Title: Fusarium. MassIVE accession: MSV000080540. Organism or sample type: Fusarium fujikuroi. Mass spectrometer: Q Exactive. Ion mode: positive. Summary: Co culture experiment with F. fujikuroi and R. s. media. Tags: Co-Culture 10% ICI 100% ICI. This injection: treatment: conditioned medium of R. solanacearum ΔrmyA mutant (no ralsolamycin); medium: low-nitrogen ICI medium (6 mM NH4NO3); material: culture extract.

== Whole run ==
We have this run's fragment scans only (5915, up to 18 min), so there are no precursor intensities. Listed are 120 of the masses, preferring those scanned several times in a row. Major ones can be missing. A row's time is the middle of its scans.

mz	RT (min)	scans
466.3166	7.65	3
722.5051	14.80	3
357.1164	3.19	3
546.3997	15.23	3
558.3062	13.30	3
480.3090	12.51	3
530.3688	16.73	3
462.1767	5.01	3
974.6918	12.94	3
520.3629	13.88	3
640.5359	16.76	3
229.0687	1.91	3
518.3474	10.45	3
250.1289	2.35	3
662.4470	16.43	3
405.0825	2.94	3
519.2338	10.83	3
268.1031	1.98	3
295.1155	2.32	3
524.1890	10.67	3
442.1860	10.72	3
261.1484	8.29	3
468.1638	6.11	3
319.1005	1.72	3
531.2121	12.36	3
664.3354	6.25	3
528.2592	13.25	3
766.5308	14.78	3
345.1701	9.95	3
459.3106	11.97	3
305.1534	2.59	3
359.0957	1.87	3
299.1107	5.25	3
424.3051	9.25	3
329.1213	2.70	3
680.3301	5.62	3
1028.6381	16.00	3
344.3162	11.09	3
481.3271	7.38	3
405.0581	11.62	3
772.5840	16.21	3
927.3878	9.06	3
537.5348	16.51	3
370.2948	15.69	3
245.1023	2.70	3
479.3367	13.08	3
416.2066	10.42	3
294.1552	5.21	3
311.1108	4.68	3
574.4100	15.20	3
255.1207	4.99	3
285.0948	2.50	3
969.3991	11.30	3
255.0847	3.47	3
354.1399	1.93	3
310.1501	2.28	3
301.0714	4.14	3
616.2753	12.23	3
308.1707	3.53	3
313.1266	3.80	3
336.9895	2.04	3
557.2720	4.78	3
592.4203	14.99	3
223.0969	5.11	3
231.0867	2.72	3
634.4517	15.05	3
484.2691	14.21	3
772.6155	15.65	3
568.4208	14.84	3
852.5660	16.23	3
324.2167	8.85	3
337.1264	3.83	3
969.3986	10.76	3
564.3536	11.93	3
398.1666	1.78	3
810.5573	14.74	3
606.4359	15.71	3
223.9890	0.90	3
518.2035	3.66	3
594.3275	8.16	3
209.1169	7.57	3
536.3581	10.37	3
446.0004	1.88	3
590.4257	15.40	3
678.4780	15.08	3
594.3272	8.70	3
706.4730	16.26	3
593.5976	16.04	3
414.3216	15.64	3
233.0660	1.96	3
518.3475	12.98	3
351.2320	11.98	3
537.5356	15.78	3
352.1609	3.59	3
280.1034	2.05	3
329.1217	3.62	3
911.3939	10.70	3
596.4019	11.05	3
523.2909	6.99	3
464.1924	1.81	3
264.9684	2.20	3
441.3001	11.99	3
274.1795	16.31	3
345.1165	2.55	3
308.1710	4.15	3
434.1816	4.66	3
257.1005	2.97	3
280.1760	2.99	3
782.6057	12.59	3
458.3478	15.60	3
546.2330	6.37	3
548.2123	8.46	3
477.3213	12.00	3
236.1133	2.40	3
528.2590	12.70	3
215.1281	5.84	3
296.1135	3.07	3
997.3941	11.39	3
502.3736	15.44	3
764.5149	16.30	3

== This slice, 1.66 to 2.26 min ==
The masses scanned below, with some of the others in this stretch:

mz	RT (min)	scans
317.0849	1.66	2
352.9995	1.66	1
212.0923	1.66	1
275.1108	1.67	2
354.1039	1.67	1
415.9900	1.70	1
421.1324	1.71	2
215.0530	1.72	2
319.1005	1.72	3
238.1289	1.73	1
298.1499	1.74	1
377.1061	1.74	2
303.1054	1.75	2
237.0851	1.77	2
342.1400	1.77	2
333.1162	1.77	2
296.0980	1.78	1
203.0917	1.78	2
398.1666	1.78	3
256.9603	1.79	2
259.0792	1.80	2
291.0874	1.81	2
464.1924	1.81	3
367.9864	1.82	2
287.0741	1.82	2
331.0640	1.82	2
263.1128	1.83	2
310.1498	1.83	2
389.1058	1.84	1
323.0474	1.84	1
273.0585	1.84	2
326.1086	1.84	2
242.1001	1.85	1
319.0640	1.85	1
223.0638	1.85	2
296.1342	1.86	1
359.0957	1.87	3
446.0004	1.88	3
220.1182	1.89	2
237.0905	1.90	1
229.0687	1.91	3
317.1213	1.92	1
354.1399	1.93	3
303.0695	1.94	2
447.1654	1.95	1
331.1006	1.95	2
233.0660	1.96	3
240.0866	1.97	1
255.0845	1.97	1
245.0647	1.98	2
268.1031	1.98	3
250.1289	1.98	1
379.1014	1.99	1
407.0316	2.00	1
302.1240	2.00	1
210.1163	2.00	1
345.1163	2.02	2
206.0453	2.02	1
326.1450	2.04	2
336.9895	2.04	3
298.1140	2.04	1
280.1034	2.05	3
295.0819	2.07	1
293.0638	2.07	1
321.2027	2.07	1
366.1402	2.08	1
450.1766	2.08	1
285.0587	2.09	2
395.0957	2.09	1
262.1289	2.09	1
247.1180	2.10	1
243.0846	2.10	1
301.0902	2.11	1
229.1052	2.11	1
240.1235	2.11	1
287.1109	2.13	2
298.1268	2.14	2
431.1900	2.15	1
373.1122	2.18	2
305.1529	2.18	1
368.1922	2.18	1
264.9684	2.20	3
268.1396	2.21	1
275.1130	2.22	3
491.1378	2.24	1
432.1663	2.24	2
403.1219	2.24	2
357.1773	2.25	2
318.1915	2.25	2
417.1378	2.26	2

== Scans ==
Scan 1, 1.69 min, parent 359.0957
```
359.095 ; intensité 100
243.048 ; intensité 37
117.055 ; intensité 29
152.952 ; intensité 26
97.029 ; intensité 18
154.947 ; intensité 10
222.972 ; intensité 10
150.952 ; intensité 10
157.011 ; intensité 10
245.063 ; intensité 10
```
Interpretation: Fragments with one fitting formula: 117.055 C5H9O3+, 97.029 C5H5O2+.

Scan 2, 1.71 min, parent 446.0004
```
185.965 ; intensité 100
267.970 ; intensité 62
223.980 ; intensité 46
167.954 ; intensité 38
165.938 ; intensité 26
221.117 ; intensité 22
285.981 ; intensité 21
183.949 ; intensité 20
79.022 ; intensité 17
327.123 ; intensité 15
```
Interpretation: Likely inorganic or metal-containing ion. Confidence 0.80.

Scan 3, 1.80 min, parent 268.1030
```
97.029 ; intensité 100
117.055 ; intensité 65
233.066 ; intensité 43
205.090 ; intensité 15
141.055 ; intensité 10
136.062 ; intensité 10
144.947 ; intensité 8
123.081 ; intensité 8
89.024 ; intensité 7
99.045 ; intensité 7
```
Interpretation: Tentative composition C9H18NO8+. This ion alone may not settle the call. Confidence 0.60.
Peak formulas, by exact mass: 89.024 C3H5O3+; 97.029 C5H5O2+; 99.045 C5H7O2+; 117.055 C5H9O3+; 123.081 C8H11O+; 141.055 C7H9O3+; 233.066 C9H13O7+

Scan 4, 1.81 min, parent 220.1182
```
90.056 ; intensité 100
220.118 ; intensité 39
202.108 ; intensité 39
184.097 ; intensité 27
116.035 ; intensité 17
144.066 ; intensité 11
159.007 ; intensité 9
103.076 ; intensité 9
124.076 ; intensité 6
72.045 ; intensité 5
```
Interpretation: pantothenic acid, C9H17NO5, [M+H]+, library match (level 2). SMILES CC(C)(CO)C(O)C(=O)NCCC(=O)O. Class: Organic oxygen compounds / Organooxygen compounds.
Peak formulas, by exact mass: 72.045 C3H6NO+; 90.056 C3H8NO2+; 103.076 C5H11O2+ from *C(O)C(C)(C)CO; 116.035 C4H6NO3+ from *C(=O)NCCC(=O)O; 124.076 C7H10NO+; 184.097 C9H14NO3+; 202.108 C9H16NO4+; 220.118 precursor

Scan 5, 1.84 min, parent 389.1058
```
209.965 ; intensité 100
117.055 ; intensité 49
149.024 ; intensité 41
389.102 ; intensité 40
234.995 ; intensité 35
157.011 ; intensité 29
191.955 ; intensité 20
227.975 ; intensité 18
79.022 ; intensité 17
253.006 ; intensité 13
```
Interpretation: Tentative composition C14H22NaO11+. This ion alone may not settle the call. Confidence 0.72.
Peak formulas, by exact mass: 117.055 C5H9O3+; 149.024 C8H5O3+; 157.011 C4H6NaO5+

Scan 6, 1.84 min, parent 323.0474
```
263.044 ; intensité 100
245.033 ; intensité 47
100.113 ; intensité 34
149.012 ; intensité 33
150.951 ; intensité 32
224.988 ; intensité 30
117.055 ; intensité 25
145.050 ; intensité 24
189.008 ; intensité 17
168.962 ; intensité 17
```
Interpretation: Fragments with one fitting formula: 117.055 C5H9O3+, 100.113 C6H14N+.

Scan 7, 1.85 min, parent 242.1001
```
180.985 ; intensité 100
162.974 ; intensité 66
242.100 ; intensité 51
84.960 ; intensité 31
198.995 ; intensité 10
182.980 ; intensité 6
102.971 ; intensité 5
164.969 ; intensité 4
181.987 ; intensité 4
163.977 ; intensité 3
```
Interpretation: Appears at about the same time as scan 4, and together they fit one molecule, C9H17NO5, as [M+H]+ there and [M+Na]+ here. That would make the ion C9H17NNaO5+.

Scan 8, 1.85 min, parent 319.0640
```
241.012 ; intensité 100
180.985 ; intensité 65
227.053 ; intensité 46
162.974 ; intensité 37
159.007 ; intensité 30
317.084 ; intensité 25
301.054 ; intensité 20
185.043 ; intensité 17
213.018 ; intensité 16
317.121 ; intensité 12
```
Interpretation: Neutral losses: H2O to 301.054.

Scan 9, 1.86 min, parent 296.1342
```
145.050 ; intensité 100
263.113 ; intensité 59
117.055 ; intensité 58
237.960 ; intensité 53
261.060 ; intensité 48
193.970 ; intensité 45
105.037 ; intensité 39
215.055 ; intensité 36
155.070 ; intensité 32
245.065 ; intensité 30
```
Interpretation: Ion C11H22NO8+, likely [M+NH4]+ of C11H18O8; structure open.

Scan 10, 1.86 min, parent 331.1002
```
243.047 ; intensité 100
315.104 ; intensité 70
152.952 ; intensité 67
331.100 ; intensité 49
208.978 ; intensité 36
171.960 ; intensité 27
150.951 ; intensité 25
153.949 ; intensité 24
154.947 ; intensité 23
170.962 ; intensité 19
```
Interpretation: Likely iron adduct ion: FeC12H25N3O2S+. Confidence 0.72.

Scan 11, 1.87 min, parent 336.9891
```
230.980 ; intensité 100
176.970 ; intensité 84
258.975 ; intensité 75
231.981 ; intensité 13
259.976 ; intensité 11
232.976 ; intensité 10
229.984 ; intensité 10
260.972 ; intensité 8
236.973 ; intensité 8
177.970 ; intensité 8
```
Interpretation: Likely inorganic or metal-containing ion. Confidence 0.80.

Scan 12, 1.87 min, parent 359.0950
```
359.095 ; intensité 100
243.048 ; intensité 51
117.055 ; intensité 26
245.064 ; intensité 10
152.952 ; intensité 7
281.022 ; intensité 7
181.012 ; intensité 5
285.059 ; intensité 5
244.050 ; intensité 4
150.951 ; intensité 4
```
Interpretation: Fragments with one fitting formula: 117.055 C5H9O3+.

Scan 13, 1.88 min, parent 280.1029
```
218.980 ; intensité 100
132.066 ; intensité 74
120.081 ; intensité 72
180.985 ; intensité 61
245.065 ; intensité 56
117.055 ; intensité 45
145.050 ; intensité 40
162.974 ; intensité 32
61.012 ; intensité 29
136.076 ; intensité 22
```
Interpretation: Tentative composition C10H18NO8+. Confidence 0.55.
Peak formulas, by exact mass: 117.055 C5H9O3+; 120.081 C8H10N+; 132.066 C5H10NO3+; 136.076 C8H10NO+; 145.050 C6H9O4+; 245.065 C10H13O7+

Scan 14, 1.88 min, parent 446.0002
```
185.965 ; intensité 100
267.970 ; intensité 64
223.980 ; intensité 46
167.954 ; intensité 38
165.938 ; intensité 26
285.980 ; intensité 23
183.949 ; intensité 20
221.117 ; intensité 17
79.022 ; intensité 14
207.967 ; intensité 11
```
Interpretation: Likely inorganic or metal-containing ion. Confidence 0.80.

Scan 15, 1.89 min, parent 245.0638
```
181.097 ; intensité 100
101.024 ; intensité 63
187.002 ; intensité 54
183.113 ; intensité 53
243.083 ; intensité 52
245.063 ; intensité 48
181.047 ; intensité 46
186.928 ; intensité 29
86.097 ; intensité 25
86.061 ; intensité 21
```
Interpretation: Neutral losses: CH2O2 + H2O to 181.047. Fragments with one fitting formula: 101.024 C4H5O3+, 86.061 C4H8NO+.

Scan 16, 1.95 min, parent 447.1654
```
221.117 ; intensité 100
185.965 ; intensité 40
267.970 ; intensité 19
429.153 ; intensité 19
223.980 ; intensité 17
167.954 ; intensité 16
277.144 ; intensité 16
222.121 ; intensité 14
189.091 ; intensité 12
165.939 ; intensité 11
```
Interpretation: Tentative composition C23H27O9+. Confidence 0.67.
Peak formulas, by exact mass: 189.091 C12H13O2+; 221.117 C13H17O3+; 277.144 C16H21O4+

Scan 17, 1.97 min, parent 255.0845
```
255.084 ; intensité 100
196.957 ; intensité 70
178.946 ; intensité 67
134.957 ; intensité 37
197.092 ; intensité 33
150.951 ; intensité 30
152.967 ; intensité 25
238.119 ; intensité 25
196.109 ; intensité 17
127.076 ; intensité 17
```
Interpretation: Fragments with one fitting formula: 127.076 C7H11O2+.

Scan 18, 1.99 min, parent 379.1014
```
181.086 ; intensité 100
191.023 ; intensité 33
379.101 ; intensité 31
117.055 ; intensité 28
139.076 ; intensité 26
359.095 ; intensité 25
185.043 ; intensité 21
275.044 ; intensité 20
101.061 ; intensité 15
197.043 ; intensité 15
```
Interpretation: Fragments with one fitting formula: 117.055 C5H9O3+, 101.061 C5H9O2+.

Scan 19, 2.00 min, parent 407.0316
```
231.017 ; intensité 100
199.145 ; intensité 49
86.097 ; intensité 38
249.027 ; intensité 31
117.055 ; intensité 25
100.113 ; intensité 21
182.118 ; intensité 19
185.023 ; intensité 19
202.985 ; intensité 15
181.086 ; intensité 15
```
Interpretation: Fragments with one fitting formula: 117.055 C5H9O3+, 100.113 C6H14N+, 86.097 C5H12N+.

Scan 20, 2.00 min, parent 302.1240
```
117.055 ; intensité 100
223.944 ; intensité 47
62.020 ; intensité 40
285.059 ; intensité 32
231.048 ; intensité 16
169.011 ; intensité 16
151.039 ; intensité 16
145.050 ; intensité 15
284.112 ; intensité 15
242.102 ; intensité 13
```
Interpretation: Tentative composition C13H20NO7+.

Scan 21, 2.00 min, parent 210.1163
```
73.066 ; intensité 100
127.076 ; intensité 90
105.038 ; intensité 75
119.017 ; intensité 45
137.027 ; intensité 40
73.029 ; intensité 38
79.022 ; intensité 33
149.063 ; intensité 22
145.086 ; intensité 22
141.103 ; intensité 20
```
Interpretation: Not annotated.

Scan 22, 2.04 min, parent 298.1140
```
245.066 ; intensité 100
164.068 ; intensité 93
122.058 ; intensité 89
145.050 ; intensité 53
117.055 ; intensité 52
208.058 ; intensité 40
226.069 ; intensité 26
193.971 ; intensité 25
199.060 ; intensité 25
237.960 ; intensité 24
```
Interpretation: Tentative composition C10H20NO9+. This ion alone may not settle the call. Confidence 0.50.
Peak formulas, by exact mass: 117.055 C5H9O3+; 145.050 C6H9O4+; 199.060 C9H11O5+; 245.066 C10H13O7+

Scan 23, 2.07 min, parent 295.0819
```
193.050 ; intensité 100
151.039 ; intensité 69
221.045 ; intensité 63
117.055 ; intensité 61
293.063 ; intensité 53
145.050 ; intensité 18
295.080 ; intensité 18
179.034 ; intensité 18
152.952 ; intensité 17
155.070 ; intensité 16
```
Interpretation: Fragments with one fitting formula: 117.055 C5H9O3+. Tentative formulas, best first: C14H15O7+, score 0.31.

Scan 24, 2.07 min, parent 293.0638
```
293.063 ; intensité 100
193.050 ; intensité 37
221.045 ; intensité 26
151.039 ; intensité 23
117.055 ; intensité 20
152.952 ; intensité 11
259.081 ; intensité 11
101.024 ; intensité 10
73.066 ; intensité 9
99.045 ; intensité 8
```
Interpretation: Fragments with one fitting formula: 117.055 C5H9O3+, 101.024 C4H5O3+, 99.045 C5H7O2+.

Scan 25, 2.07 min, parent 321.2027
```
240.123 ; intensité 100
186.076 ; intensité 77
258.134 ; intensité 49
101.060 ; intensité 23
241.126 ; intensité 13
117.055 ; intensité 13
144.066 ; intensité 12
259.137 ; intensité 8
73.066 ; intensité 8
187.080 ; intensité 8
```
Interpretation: Fragments with one fitting formula: 144.066 C6H10NO3+, 117.055 C5H9O3+, 101.060 C5H9O2+, 73.066 C4H9O+.

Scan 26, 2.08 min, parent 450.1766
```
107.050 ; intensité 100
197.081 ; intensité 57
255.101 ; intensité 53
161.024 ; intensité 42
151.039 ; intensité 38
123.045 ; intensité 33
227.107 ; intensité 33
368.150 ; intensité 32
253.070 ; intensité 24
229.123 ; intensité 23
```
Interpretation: Fragments with one fitting formula: 123.045 C7H7O2+, 107.050 C7H7O+.

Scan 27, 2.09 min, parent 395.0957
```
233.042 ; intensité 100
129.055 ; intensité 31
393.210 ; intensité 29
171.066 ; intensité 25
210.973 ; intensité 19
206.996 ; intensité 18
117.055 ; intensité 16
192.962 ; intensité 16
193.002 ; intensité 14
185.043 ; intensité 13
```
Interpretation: Tentative composition C16H20NaO10+. This ion alone may not settle the call. Confidence 0.84.
Peak formulas, by exact mass: 117.055 C5H9O3+; 129.055 C6H9O3+; 171.066 C8H11O4+; 185.043 C6H10NaO5+; 233.042 C10H10NaO5+

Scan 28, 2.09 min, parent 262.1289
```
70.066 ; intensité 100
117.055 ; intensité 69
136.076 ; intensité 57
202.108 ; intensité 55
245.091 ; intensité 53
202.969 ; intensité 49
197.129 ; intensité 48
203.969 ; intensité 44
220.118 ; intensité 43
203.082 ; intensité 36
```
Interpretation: Tentative composition C11H20NO6+. This scan alone may not settle the call. Confidence 0.83.
Peak formulas, by exact mass: 70.066 C4H8N+; 117.055 C5H9O3+; 136.076 C8H10NO+; 202.108 C9H16NO4+; 220.118 C9H18NO5+

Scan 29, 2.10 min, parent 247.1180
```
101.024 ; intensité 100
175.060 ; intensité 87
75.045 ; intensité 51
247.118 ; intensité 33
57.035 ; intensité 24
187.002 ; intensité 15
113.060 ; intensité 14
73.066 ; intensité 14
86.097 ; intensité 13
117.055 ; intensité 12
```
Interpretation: Fragments with one fitting formula: 117.055 C5H9O3+, 113.060 C6H9O2+, 101.024 C4H5O3+, 86.097 C5H12N+, 75.045 C3H7O2+, 73.066 C4H9O+.

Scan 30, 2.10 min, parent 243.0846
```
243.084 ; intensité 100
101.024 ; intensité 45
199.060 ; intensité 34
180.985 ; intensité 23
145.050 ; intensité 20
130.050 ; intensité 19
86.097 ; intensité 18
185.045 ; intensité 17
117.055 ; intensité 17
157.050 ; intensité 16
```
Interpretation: Fragments with one fitting formula: 117.055 C5H9O3+, 101.024 C4H5O3+.

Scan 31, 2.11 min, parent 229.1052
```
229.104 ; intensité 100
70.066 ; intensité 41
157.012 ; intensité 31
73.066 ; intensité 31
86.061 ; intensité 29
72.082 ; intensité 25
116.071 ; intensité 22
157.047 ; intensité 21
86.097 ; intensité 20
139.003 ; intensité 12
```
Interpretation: Fragments with one fitting formula: 86.097 C5H12N+, 86.061 C4H8NO+, 73.066 C4H9O+.

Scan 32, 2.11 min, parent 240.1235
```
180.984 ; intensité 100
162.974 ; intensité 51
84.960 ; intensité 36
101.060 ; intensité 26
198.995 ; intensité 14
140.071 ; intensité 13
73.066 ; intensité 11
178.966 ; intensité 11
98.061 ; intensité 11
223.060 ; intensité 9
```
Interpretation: Fragments with one fitting formula: 101.060 C5H9O2+, 98.061 C5H8NO+, 73.066 C4H9O+.

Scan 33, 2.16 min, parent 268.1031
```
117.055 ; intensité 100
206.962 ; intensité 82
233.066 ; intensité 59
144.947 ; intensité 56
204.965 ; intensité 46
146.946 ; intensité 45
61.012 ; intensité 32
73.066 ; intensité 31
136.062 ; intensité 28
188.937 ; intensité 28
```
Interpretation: Tentative composition C10H14N5O4+. This spectrum alone may not be enough to confirm it. Some main peaks are unassigned, so the spectrum may be mixed.

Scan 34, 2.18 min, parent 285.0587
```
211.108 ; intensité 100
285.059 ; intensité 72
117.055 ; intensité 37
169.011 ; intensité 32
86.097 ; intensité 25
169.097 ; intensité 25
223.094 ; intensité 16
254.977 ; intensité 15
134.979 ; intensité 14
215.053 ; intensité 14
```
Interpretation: Fragments with one fitting formula: 117.055 C5H9O3+.

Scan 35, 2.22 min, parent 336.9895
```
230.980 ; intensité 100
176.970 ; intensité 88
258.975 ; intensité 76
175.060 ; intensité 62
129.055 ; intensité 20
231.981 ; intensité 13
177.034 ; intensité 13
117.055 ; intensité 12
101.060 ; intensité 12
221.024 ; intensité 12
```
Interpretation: Likely inorganic or metal-containing ion. This scan alone may not settle the call. Confidence 0.78.

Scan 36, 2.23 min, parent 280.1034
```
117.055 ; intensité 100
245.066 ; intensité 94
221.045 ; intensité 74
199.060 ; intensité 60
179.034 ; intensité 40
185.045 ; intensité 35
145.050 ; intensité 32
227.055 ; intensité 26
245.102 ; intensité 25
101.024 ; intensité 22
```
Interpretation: Ion C10H18NO8+, likely [M+NH4]+ of C10H14O8; structure open. Confidence 0.78.
Peak formulas, by exact mass: 101.024 C4H5O3+; 117.055 C5H9O3+; 145.050 C6H9O4+; 179.034 C9H7O4+; 185.045 C8H9O5+; 199.060 C9H11O5+; 227.055 C10H11O6+; 245.066 C10H13O7+

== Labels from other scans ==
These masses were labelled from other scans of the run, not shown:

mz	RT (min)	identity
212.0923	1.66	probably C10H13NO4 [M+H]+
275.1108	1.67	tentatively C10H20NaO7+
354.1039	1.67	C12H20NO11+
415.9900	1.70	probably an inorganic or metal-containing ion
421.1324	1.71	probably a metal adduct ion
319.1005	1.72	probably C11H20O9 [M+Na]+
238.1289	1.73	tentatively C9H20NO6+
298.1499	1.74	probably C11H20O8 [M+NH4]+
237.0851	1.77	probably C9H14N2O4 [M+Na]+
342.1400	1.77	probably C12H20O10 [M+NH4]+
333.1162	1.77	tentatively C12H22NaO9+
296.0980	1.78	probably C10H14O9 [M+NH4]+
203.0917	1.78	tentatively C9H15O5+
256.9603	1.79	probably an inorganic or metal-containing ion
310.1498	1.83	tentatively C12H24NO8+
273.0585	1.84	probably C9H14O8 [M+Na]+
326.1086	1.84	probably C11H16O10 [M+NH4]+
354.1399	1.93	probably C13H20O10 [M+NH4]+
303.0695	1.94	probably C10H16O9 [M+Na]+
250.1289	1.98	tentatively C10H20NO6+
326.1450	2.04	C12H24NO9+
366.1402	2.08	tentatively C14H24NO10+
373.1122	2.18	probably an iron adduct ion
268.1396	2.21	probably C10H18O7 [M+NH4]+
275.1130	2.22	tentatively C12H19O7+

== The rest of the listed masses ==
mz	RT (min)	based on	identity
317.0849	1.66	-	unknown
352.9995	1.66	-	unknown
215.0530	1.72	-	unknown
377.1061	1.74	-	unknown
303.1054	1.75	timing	probably [M+Na]+ of the molecule that gives 298.1499 (C11H20O8)
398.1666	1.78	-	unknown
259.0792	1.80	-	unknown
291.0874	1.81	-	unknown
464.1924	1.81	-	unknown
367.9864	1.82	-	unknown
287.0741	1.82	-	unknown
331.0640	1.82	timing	probably [M+Na]+ of the molecule that gives 326.1086 (C11H16O10)
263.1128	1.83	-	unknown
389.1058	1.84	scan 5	tentatively C14H22NaO11+
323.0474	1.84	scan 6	unknown
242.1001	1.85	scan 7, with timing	probably [M+Na]+ of the molecule that gives 220.1182 (putatively pantothenic acid)
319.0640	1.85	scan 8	unknown
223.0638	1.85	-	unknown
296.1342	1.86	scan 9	probably C11H18O8 [M+NH4]+
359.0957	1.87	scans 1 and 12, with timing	probably [M+Na]+ of the molecule that gives 354.1399 (C13H20O10)
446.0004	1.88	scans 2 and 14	probably an inorganic or metal-containing ion
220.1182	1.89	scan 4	putatively pantothenic acid, C9H17NO5 [M+H]+
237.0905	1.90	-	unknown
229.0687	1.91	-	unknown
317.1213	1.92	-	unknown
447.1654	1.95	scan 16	tentatively C23H27O9+
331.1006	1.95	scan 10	probably an iron adduct ion
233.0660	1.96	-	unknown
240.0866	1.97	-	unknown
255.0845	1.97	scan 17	unknown
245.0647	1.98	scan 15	unknown
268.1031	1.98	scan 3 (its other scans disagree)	tentatively C9H18NO8+
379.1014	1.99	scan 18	unknown
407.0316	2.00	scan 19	unknown
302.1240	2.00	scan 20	tentatively C13H20NO7+
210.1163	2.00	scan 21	unknown
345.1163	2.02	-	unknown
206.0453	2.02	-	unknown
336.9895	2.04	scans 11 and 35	probably an inorganic or metal-containing ion
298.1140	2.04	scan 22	tentatively C10H20NO9+
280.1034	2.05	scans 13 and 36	probably C10H14O8 [M+NH4]+
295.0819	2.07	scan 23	unknown
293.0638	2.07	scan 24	unknown
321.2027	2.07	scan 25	unknown
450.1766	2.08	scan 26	unknown
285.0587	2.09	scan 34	unknown
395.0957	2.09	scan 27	tentatively C16H20NaO10+
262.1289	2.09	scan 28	tentatively C11H20NO6+
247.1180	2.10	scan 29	unknown
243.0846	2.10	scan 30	unknown
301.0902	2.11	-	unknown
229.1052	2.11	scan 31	unknown
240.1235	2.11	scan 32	unknown
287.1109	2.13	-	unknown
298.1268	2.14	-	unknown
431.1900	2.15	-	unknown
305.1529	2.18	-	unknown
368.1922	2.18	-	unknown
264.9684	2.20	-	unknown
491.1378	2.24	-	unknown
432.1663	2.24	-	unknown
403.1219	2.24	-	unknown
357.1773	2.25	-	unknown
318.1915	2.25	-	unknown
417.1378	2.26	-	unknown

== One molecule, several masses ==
- At 1.74 min, 2 masses probably come from one molecule, C11H20O8: 298.1499 [M+NH4]+ and 303.1054 [M+Na]+.
- At 1.84 min, 2 masses probably come from one molecule, C11H16O10: 326.1086 [M+NH4]+ and 331.0640 [M+Na]+.
- At 1.89 min, 2 masses probably come from one molecule, putatively pantothenic acid (C9H17NO5): 220.1182 [M+H]+ and 242.1001 [M+Na]+.
- At 1.93 min, 2 masses probably come from one molecule, C13H20O10: 354.1399 [M+NH4]+ and 359.0957 [M+Na]+.